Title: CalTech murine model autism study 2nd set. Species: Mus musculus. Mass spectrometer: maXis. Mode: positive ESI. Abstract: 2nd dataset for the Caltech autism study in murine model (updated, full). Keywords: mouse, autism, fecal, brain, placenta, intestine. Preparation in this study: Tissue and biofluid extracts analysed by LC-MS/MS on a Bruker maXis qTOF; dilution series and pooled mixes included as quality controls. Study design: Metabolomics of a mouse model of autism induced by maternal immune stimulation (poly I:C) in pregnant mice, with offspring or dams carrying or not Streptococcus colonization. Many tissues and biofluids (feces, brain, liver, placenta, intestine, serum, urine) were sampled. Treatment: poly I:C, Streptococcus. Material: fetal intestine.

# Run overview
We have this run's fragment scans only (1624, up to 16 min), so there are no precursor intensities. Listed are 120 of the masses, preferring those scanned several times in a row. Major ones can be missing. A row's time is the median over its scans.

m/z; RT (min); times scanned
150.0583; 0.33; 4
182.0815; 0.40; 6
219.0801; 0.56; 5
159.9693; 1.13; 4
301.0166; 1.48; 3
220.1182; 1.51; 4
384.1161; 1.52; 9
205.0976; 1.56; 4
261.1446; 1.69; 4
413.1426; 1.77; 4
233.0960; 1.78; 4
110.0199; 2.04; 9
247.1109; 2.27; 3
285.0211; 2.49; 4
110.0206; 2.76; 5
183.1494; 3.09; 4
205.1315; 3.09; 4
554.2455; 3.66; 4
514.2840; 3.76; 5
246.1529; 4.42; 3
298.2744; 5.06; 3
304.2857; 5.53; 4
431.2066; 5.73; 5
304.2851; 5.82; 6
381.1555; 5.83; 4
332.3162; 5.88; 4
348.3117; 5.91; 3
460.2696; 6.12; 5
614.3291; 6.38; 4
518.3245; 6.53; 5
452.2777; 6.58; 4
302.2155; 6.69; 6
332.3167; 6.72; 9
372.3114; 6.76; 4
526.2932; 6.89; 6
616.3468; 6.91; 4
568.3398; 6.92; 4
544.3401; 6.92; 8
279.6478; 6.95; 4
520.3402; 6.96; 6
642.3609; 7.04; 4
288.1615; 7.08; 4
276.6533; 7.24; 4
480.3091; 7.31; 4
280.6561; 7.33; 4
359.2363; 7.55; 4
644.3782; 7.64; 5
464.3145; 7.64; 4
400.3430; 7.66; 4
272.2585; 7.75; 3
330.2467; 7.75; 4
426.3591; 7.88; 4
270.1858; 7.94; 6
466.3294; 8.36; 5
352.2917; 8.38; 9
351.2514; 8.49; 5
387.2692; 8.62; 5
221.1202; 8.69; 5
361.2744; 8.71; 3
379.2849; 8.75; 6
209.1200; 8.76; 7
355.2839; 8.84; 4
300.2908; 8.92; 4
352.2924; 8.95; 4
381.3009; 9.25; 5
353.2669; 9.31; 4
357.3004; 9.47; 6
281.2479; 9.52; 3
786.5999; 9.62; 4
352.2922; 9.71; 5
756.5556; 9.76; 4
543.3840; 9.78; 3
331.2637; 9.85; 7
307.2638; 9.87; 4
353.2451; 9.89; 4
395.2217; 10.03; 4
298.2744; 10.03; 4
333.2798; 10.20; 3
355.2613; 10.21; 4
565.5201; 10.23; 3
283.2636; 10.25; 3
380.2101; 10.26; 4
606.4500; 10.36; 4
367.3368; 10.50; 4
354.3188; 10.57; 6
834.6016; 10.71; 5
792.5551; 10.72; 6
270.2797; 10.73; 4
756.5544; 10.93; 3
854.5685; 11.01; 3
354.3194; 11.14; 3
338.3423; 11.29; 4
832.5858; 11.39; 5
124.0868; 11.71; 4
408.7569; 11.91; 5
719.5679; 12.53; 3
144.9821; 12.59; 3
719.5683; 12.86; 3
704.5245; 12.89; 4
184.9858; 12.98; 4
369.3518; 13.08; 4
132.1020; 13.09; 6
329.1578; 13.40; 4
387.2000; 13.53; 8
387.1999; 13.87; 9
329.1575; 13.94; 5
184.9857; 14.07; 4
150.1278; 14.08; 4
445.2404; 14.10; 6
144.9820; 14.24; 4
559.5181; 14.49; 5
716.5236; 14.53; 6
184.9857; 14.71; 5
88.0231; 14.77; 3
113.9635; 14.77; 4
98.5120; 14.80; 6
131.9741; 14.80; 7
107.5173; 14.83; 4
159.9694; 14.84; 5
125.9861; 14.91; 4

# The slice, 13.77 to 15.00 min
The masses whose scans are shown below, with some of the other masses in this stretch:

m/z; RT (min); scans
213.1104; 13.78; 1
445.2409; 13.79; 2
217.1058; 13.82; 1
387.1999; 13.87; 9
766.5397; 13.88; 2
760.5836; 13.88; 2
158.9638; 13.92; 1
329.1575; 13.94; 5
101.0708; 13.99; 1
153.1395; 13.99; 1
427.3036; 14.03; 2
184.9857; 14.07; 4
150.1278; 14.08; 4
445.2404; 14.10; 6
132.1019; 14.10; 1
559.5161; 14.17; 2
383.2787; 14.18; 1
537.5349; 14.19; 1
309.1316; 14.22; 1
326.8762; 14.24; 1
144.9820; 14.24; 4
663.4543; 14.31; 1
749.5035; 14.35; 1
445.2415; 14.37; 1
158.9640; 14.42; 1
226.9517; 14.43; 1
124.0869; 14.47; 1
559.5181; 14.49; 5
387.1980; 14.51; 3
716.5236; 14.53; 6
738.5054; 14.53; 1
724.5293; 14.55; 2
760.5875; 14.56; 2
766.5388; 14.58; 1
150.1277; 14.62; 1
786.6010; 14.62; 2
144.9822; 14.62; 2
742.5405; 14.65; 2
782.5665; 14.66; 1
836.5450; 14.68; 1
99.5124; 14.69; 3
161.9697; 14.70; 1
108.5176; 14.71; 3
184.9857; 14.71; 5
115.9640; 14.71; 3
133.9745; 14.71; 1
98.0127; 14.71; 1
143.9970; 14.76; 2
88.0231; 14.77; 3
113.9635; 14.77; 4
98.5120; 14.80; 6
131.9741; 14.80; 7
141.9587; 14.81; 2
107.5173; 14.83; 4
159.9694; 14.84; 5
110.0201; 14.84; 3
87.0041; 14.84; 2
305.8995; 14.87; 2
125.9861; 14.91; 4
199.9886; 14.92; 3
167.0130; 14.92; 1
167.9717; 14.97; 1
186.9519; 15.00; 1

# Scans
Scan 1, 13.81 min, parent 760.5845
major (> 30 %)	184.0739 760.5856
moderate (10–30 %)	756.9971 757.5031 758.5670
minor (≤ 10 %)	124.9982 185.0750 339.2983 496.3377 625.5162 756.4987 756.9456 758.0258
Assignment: PC 34:1, C42H82NO8P, [M+H]+; phosphatidylcholine by its class-specific fragments.
Fragment ions:
184.0739: C5H15NO4P+
760.5856: precursor

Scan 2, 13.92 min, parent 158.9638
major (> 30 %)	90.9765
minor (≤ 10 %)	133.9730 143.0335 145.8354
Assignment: Reads as salt cluster ion.

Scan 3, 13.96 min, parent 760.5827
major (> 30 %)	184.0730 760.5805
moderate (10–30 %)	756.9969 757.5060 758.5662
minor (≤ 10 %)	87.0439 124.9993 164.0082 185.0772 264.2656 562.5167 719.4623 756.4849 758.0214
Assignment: Fragments are those of a phosphatidylcholine. Mass fits PC 34:1, C42H82NO8P, as [M+H]+. Only the total of carbons and double bonds is known.
Fragment ions:
87.0439: C4H7O2+
124.9993: C2H6O4P+
184.0730: C5H15NO4P+
760.5805: precursor

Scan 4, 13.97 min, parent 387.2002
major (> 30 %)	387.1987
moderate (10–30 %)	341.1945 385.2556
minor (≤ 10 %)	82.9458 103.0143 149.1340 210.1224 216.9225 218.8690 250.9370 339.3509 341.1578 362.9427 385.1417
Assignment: Neutral losses: CH2O2 to 341.1945, C2H6O to 341.1578. No formula scored well. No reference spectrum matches.

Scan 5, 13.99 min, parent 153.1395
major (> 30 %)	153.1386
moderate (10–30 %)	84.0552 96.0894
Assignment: Ion formula probably C9H17N2+. A better scan would help confirm this.

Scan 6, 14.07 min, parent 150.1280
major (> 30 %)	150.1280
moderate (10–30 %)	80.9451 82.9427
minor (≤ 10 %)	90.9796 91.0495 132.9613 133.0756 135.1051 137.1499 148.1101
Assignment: Ion formula probably C10H16N+. A better scan would help confirm this.

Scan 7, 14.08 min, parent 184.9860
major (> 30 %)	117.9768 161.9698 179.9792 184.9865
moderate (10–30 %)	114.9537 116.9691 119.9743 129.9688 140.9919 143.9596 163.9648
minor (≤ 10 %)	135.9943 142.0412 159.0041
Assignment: Reads as inorganic or metal-containing ion.

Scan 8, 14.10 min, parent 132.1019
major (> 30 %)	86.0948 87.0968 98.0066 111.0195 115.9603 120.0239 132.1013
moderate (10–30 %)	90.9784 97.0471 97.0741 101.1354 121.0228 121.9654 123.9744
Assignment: The ion is C6H14NO2+. A better scan would help confirm this. Some main peaks are unassigned, so the spectrum may be mixed.

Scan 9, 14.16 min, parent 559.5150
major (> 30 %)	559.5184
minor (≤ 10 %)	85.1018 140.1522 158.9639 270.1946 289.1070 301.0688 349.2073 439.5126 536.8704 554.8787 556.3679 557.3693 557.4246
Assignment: Ion formula probably C34H68N2NaO2+. Another ion of the same compound would help confirm this.

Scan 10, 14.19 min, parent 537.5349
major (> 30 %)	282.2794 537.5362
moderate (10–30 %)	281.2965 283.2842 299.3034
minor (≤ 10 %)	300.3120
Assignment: [M+H]+ of C34H68N2O2; a weak lead is N-[2-(hexadecanoylamino)ethyl]hexadecanamide, CCCCCCCCCCCCCCCC(=O)NCCNC(=O)CCCCCCCCCCCCCCC or something close to it. Likely class: Fatty Acyls. A better scan would help confirm this.
Fragment ions:
282.2794: C18H36NO+
537.5362: precursor

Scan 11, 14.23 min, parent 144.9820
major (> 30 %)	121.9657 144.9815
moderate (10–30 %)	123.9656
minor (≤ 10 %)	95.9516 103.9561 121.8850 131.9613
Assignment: Reads as inorganic or metal-containing ion.

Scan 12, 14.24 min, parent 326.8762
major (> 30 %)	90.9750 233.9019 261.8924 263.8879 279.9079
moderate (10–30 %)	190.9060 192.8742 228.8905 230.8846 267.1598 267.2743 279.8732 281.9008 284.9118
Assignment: Reads as inorganic or metal-containing ion.

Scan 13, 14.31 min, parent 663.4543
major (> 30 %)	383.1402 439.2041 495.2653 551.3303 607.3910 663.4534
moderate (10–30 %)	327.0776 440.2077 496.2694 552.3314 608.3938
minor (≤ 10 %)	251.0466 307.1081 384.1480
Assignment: [M+H]+ of Tris(2,4-di-tert-butylphenyl)phosphate (C42H63O4P); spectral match. CC(C)(C)c1ccc(OP(=O)(Oc2ccc(C(C)(C)C)cc2C(C)(C)C)Oc2ccc(C(C)(C)C)cc2C(C)(C)C)c(C(C)(C)C)c1 Regioisomers cannot be ruled out by MS2. Belongs to Organic phosphoric acids and derivatives.
Fragment ions:
327.0776: C18H16O4P+
383.1402: C22H24O4P+
439.2041: C26H32O4P+
495.2653: C30H40O4P+
551.3303: C34H48O4P+
607.3910: C38H56O4P+ (loss of C4H8)
663.4534: precursor

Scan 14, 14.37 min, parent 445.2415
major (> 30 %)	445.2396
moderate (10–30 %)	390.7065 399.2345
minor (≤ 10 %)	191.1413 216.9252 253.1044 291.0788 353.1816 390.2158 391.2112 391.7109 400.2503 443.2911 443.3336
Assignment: Neutral losses: CH2O2 to 399.2345. No formula scored well. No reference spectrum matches.

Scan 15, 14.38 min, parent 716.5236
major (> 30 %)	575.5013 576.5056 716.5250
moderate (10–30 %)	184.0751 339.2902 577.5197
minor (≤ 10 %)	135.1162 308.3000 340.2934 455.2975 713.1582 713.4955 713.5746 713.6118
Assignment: The ion is C39H75NO8P+. Likely class: Glycerophospholipids.
Fragment ions:
135.1162: C10H15+
184.0751: C12H10NO+
339.2902: C21H39O3+
575.5013: C37H67O4+
577.5197: C37H69O4+
716.5250: precursor

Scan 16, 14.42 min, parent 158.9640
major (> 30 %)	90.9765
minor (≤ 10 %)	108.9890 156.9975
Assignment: Reads as salt cluster ion. A better scan would help confirm this.

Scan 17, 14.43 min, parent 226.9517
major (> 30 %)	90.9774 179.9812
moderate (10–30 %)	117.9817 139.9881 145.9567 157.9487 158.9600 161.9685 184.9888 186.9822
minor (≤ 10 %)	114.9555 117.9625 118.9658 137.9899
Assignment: Reads as salt cluster ion.

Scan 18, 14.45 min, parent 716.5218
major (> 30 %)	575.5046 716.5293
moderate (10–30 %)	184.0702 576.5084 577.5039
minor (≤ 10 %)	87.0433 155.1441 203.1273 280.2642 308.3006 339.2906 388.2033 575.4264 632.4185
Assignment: The ion is C39H75NO8P+. Likely class: Glycerophospholipids.
Fragment ions:
87.0433: C4H7O2+
203.1273: C10H19O4+
280.2642: C18H34NO+
339.2906: C21H39O3+
388.2033: C22H31NO3P+
575.5046: C37H67O4+
716.5293: precursor

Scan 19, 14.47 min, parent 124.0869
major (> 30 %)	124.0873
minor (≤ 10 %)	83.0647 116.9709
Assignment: The ion is C6H10N3+. A better scan would help confirm this.

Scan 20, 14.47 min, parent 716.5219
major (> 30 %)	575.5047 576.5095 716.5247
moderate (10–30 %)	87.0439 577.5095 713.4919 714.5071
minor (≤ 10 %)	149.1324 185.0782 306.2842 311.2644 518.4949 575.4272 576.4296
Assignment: Lipid: PE 34:2 (C39H74NO8P, [M+H]+). Sum composition; the individual chains are not resolved.
Fragment ions:
87.0439: C4H7O2+
149.1324: C11H17+
518.4949: C34H64NO2+
575.5047: C37H67O4+
716.5247: precursor

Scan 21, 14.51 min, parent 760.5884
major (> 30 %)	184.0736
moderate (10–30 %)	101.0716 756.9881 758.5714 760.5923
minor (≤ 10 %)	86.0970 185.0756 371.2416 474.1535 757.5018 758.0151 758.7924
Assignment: [M+H]+ of PC 34:1, C42H82NO8P (rule-based lipid annotation).
Fragment ions:
184.0736: C5H15NO4P+
760.5923: precursor

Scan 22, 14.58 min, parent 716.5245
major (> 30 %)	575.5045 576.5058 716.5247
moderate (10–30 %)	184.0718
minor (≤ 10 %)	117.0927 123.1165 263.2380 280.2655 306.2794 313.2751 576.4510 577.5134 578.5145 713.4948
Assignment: The ion is C39H75NO8P+. Likely class: Glycerophospholipids.
Fragment ions:
263.2380: C18H31O+
575.5045: C37H67O4+
716.5247: precursor

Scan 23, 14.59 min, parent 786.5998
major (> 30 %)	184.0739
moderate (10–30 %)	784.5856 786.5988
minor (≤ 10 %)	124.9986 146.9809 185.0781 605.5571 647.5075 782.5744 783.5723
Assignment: The ion is C44H85NO8P+. Likely class: Glycerophospholipids. A better scan would help confirm this.
Fragment ions:
184.0739: C5H15NO4P+
786.5988: precursor

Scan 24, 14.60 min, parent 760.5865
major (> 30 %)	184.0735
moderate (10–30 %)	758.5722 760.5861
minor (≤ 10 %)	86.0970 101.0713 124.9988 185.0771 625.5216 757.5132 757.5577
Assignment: phosphatidylcholine; PC 34:1; C42H82NO8P; [M+H]+.
Fragment ions:
184.0735: C5H15NO4P+
760.5861: precursor

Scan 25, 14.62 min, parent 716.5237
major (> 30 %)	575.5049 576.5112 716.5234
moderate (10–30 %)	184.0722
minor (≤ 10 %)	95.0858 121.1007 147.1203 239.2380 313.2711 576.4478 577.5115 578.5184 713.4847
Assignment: The ion is C39H75NO8P+. Likely class: Glycerophospholipids.
Fragment ions:
95.0858: C7H11+
184.0722: C5H15NO4P+
575.5049: C37H67O4+
716.5234: precursor

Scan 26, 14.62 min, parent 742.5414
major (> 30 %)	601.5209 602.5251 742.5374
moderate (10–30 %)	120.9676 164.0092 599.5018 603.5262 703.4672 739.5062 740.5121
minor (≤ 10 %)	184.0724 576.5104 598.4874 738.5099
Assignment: The ion is C41H77NO8P+. Likely class: Glycerophospholipids.
Fragment ions:
120.9676: C2H2O4P+
184.0724: C5H15NO4P+
576.5104: C33H71NO4P+
599.5018: C39H67O4+
601.5209: C39H69O4+
742.5374: precursor

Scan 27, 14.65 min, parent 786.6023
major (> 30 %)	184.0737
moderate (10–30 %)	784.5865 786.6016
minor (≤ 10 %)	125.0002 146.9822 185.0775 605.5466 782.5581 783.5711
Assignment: The ion is C44H85NO8P+. Likely class: Glycerophospholipids.
Fragment ions:
184.0737: C5H15NO4P+
786.6016: precursor

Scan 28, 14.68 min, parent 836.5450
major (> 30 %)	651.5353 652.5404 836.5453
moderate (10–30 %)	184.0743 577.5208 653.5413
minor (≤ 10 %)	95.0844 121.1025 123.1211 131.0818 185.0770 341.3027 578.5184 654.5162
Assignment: phosphatidylserine; PS 40:6; C46H78NO10P; [M+H]+.
Fragment ions:
577.5208: C37H69O4+
836.5453: precursor

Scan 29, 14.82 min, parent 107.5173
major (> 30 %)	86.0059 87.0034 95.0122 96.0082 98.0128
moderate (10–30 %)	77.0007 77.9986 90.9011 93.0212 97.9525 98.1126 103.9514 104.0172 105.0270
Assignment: No formula scored well. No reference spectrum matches.

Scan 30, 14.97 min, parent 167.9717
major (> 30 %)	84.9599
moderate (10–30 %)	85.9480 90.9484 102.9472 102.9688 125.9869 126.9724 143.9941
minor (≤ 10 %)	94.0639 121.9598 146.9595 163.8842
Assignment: Reads as inorganic or metal-containing ion.

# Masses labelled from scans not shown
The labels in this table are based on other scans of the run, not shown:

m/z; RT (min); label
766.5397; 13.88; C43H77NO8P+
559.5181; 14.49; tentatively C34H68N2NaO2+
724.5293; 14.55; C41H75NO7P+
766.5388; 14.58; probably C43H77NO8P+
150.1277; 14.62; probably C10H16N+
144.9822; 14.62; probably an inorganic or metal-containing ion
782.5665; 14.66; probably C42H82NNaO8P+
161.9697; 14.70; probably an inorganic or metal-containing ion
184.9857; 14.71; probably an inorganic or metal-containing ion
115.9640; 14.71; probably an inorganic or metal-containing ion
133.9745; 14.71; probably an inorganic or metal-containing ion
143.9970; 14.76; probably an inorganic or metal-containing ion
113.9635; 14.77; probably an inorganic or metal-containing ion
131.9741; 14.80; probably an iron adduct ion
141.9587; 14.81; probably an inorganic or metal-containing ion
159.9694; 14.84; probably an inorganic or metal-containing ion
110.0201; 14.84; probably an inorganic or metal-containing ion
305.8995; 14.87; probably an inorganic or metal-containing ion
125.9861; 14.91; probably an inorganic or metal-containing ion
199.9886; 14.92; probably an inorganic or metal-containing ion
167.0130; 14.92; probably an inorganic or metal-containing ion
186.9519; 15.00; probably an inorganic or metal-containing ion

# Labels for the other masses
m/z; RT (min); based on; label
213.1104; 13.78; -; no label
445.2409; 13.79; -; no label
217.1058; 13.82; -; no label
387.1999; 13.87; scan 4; no label
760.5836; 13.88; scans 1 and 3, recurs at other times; PC 34:1, C42H82NO8P [M+H]+ (perhaps background, or a peak's tail)
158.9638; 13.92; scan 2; probably a salt cluster ion
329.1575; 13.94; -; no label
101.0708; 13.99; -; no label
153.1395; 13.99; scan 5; tentatively C9H17N2+
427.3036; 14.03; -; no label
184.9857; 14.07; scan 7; probably an inorganic or metal-containing ion
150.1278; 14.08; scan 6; tentatively C10H16N+
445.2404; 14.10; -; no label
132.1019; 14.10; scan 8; probably C6H14NO2+ (the spectrum may be mixed)
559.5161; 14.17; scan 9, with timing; probably [M+Na]+ of the molecule that gives 537.5349 (tentatively N-[2-(hexadecanoylamino)ethyl]hexadecanamide or an isomer), usually a lab contaminant
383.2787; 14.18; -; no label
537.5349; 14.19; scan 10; tentatively N-[2-(hexadecanoylamino)ethyl]hexadecanamide or an isomer, C34H68N2O2 [M+H]+, usually a lab contaminant
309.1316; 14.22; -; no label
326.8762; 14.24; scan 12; probably an inorganic or metal-containing ion
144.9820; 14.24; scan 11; probably an inorganic or metal-containing ion
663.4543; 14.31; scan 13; putatively Tris(2,4-di-tert-butylphenyl)phosphate, C42H63O4P [M+H]+, usually a lab contaminant
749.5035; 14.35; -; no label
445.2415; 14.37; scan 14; no label
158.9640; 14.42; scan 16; probably a salt cluster ion
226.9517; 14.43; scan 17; probably a salt cluster ion
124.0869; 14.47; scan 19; probably C6H10N3+
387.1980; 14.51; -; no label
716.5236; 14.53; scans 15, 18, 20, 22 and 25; PE 34:2, C39H74NO8P [M+H]+
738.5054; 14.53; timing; probably [M+Na]+ of the molecule that gives 716.5236 (PE 34:2)
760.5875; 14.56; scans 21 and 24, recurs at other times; PC 34:1, C42H82NO8P [M+H]+ (perhaps background, or a peak's tail)
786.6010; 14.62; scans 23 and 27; probably C44H85NO8P+
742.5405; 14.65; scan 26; C41H77NO8P+
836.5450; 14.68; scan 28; PS 40:6, C46H78NO10P [M+H]+
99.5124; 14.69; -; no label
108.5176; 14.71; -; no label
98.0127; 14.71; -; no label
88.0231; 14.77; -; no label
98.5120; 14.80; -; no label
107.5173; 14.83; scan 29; no label
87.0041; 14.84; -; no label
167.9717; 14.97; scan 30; probably an inorganic or metal-containing ion

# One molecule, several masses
- At 14.19 min, 2 masses probably come from one molecule, tentatively N-[2-(hexadecanoylamino)ethyl]hexadecanamide or an isomer (C34H68N2O2), usually a lab contaminant: 537.5349 [M+H]+ and 559.5161 [M+Na]+.
- At 14.53 min, 2 masses probably come from one molecule, PE 34:2 (C39H74NO8P): 716.5236 [M+H]+ and 738.5054 [M+Na]+.